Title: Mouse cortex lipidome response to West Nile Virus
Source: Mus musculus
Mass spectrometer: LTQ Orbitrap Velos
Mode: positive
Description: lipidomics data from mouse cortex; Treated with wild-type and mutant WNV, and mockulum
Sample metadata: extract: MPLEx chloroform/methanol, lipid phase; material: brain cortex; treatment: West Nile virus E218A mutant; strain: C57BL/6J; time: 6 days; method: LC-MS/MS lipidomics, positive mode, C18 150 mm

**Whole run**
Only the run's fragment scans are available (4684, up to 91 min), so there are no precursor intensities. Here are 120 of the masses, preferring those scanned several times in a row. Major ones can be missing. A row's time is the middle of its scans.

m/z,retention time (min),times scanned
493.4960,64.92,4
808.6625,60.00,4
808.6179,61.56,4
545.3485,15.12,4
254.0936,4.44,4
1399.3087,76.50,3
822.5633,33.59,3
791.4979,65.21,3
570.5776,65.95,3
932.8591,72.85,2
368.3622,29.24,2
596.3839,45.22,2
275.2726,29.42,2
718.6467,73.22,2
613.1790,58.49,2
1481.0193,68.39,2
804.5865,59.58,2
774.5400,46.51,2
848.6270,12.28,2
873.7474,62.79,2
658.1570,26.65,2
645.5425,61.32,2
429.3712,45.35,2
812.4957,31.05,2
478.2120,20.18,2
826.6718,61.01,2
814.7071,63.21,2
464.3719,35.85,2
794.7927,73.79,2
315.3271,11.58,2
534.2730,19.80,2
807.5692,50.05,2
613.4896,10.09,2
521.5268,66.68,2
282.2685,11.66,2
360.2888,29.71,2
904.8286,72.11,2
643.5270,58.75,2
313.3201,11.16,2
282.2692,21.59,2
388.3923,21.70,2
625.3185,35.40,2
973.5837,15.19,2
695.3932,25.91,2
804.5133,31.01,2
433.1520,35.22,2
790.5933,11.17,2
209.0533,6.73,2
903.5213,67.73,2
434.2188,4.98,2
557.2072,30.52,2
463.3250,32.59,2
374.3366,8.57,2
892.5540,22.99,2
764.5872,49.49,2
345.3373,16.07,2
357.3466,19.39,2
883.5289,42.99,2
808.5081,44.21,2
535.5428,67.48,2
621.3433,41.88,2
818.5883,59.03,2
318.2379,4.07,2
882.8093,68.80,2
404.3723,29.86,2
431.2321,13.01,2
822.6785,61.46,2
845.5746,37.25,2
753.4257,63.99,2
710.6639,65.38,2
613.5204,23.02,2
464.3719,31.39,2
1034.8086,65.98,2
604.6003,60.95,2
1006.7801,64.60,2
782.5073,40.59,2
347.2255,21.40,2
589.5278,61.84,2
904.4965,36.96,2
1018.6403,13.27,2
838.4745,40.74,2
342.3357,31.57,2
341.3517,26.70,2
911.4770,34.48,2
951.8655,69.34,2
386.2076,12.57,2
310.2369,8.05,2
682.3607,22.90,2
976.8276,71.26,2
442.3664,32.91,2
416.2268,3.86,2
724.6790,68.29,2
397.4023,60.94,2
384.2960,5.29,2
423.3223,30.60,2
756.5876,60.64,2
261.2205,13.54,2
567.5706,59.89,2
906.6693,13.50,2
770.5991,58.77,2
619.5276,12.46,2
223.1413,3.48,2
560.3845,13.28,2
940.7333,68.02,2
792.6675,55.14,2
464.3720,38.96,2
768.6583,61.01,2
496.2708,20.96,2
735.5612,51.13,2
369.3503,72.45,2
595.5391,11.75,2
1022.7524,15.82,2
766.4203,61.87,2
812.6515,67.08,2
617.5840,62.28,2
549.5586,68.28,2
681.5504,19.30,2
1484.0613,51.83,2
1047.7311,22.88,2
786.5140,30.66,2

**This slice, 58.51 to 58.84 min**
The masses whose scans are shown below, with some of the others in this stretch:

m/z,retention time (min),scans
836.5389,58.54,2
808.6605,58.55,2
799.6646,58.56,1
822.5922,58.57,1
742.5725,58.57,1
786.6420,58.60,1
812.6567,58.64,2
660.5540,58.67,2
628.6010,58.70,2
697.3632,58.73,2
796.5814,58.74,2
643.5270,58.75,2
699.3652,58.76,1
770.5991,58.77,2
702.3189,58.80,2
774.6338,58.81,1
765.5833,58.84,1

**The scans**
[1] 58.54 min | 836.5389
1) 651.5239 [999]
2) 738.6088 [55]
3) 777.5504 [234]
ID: Ion formula probably C46H79NO10P+. (p = 0.72) Likely class: Glycerophospholipids.

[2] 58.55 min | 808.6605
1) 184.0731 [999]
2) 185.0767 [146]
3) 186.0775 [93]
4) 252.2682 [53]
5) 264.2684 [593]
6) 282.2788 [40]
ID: HexCer 18:1;O2/24:2, C48H89NO8, [M+H]+; hexosylceramide by its class-specific fragments.
Peak assignments:
- m/z 282.2788 C18H36NO+
- m/z 264.2684 C18H34N+
- m/z 252.2682 C17H34N+

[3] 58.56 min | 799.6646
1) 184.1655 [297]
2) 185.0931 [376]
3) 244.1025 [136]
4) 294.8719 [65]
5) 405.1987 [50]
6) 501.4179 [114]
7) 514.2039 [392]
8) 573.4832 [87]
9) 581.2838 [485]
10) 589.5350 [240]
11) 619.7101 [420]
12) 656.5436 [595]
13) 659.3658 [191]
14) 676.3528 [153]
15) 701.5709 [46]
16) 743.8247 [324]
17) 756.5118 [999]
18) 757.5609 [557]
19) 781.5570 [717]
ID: Composition C46H92N2O6P+; not identified further. A better scan would help confirm this.

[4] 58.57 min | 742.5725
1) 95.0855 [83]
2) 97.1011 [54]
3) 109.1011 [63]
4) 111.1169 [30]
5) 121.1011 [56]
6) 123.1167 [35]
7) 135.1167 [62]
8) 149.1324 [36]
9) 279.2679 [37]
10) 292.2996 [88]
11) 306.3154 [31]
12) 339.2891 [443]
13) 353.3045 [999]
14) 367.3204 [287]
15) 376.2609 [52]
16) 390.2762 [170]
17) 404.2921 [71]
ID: Ion formula probably C42H81NO7P+.
Peak assignments:
- m/z 404.2921 C21H43NO4P+
- m/z 390.2762 C20H41NO4P+
- m/z 376.2609 C19H39NO4P+
- m/z 367.3204 C23H43O3+
- m/z 353.3045 C22H41O3+
- m/z 339.2891 C21H39O3+
- m/z 292.2996 C20H38N+
- m/z 135.1167 C10H15+
- m/z 121.1011 C9H13+
- m/z 109.1011 C8H13+
- m/z 97.1011 C7H13+
- m/z 95.0855 C7H11+

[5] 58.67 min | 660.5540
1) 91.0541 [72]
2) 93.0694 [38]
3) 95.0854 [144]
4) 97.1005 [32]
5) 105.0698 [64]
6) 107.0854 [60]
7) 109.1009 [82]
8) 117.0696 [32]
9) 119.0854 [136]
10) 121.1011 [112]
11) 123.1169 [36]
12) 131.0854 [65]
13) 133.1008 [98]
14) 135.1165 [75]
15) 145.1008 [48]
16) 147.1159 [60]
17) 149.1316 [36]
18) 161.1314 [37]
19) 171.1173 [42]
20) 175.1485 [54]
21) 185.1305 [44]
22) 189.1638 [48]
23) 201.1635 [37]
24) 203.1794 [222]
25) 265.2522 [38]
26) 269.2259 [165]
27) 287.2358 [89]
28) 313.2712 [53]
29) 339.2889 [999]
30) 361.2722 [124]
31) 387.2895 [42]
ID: Ion formula probably C41H74NO5+.
Peak assignments:
- m/z 387.2895 C25H39O3+
- m/z 361.2722 C23H37O3+
- m/z 339.2889 C21H39O3+
- m/z 287.2358 C20H31O+
- m/z 269.2259 C20H29+
- m/z 203.1794 C15H23+
- m/z 189.1638 C14H21+
- m/z 175.1485 C13H19+
- m/z 171.1173 C13H15+
- m/z 147.1159 C11H15+
- m/z 145.1008 C11H13+
- m/z 135.1165 C10H15+
- m/z 133.1008 C10H13+
- m/z 131.0854 C10H11+
- m/z 121.1011 C9H13+
- m/z 119.0854 C9H11+
- m/z 109.1009 C8H13+
- m/z 107.0854 C8H11+
- m/z 105.0698 C8H9+
- m/z 95.0854 C7H11+
- m/z 91.0541 C7H7+

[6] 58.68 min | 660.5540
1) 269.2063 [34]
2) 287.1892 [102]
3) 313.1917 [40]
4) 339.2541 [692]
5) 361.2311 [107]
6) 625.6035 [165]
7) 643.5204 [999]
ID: Composition C41H74NO5+; not identified further. A better scan would help confirm this.

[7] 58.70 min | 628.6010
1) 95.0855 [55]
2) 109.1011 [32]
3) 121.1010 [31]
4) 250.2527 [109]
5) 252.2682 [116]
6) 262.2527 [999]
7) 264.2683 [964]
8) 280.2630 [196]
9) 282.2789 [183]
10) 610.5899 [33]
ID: Level 3: Cer 42:3;O2 | C42H79NO3 | [M+H-H2O]+.
Peak assignments:
- m/z 282.2789 C18H36NO+
- m/z 280.2630 C18H34NO+
- m/z 264.2683 C18H34N+
- m/z 262.2527 C18H32N+
- m/z 252.2682 C17H34N+
- m/z 250.2527 C17H32N+
- m/z 95.0855 C7H11+

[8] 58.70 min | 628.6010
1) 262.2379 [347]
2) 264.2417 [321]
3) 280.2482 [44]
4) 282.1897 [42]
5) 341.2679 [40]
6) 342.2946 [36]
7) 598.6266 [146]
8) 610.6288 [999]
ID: Composition C42H78NO2+; not identified further. A better scan would help confirm this. Much of the strong signal is not assigned to this ion.

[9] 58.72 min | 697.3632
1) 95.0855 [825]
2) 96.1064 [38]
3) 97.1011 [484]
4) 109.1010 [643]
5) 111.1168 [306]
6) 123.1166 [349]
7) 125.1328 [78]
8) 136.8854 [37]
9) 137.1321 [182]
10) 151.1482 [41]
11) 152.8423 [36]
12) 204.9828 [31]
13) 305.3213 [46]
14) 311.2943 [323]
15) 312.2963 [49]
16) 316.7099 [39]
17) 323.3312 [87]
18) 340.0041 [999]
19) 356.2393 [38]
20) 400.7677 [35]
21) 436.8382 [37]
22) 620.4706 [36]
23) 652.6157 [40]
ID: Low-mass fragments fit 137.1321 C10H17+, 125.1328 C9H17+, 123.1166 C9H15+, 111.1168 C8H15+, 109.1010 C8H13+, 97.1011 C7H13+, 95.0855 C7H11+.

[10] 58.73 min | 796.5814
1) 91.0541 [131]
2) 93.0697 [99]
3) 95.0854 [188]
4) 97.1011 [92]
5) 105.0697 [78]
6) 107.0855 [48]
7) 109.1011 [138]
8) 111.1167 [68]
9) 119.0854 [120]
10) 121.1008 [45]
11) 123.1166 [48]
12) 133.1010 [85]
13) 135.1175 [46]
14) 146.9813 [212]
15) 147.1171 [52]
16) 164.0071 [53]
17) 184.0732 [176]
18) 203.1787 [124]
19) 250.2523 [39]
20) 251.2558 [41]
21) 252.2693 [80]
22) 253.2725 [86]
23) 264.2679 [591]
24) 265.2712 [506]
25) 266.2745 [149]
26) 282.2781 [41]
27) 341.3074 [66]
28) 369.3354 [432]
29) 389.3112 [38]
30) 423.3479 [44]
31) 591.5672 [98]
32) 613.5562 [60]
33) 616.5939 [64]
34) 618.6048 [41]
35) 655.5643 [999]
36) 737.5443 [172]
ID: Composition C45H83NO8P+; not identified further. (p = 1.00). Likely class: Glycerophospholipids.
Peak assignments:
- m/z 737.5443 C43H78O7P+ loss of C2H5NO
- m/z 655.5643 C43H75O4+ loss of C2H8NO4P
- m/z 613.5562 C41H73O3+ loss of C4H10NO5P
- m/z 423.3479 C26H47O4+
- m/z 369.3354 C23H45O3+
- m/z 282.2781 C18H36NO+
- m/z 264.2679 C18H34N+
- m/z 252.2693 C17H34N+
- m/z 203.1787 C15H23+
- m/z 184.0732 C5H15NO4P+
- m/z 147.1171 C11H15+
- m/z 135.1175 C10H15+
- m/z 133.1010 C10H13+
- m/z 123.1166 C9H15+
- m/z 121.1008 C9H13+
- m/z 119.0854 C9H11+
- m/z 111.1167 C8H15+
- m/z 109.1011 C8H13+
- m/z 107.0855 C8H11+
- m/z 105.0697 C8H9+
- m/z 97.1011 C7H13+
- m/z 95.0854 C7H11+
- m/z 93.0697 C7H9+
- m/z 91.0541 C7H7+

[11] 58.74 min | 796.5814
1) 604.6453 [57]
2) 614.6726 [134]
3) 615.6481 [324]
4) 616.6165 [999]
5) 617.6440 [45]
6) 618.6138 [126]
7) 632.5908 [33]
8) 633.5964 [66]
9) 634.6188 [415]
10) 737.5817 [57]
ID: Ion formula probably C45H83NO8P+. (p = 0.61).
Peak assignments:
- m/z 737.5817 C44H82O6P+ loss of CHNO2

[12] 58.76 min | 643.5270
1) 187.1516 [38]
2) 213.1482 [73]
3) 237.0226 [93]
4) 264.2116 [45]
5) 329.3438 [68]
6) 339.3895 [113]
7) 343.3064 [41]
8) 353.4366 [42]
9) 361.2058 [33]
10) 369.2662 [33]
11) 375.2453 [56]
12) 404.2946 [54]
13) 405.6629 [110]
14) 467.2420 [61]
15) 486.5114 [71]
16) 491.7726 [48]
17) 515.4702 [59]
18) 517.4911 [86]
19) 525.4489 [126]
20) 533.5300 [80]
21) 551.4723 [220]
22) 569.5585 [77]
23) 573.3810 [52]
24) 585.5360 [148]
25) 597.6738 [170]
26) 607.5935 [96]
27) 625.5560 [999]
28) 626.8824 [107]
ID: Ion formula probably C41H71O5+.

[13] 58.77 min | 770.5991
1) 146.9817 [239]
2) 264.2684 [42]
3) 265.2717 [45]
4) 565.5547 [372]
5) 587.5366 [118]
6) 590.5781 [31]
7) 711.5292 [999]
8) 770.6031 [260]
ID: Likely formula C42H86NO7P ([M+Na]+, ion C42H86NNaO7P+). (p = 0.78). Likely class: Glycerophospholipids. A better scan would help confirm this.
Peak assignments:
- m/z 770.6031 C42H86NNaO7P+ (precursor)
- m/z 711.5292 C39H77NaO7P+ loss of C3H9N
- m/z 565.5547 C37H73O3+
- m/z 264.2684 C18H34N+
- m/z 146.9817 C2H5NaO4P+

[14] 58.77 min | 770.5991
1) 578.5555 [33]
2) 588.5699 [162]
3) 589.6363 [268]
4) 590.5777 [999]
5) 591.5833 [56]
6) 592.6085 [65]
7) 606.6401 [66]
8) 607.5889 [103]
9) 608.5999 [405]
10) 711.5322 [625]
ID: Likely formula C42H86NO7P ([M+Na]+, ion C42H86NNaO7P+). (p = 0.76). Likely class: Glycerophospholipids. A better scan would help confirm this.
Peak assignments:
- m/z 711.5322 C39H77NaO7P+ loss of C3H9N
- m/z 608.5999 C39H78NO3+ loss of C3H8NaO4P

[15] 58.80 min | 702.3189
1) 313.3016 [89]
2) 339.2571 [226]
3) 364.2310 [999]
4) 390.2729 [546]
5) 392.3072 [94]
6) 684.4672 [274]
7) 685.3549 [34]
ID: C37H42F2N7O5+ fits the precursor's mass; [M+H]+ of C37H41F2N7O5. Structure not assigned.

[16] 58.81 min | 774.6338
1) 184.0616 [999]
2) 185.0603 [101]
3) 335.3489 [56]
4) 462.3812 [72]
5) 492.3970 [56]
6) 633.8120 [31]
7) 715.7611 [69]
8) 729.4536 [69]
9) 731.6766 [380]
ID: Ion formula probably C44H89NO7P+. A better scan would help confirm this.

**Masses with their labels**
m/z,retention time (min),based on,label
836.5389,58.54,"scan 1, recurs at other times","tentatively C46H79NO10P+ (perhaps background, or a peak's tail)"
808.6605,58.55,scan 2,"HexCer 18:1;O2/24:2, C48H89NO8 [M+H]+"
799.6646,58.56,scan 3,probably C46H92N2O6P+
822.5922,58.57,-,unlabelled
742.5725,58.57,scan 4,tentatively C42H81NO7P+
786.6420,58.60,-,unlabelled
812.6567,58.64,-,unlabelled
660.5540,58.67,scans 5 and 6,tentatively C41H74NO5+
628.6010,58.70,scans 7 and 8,"Cer 42:3;O2, C42H79NO3 [M+H-H2O]+"
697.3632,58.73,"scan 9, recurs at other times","unlabelled (perhaps background, or a peak's tail)"
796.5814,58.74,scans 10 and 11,C45H83NO8P+
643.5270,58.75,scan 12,tentatively C41H71O5+
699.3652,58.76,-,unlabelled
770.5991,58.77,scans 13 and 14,probably C42H86NO7P [M+Na]+
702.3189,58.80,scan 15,probably C37H41F2N7O5 [M+H]+
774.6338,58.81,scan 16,tentatively C44H89NO7P+
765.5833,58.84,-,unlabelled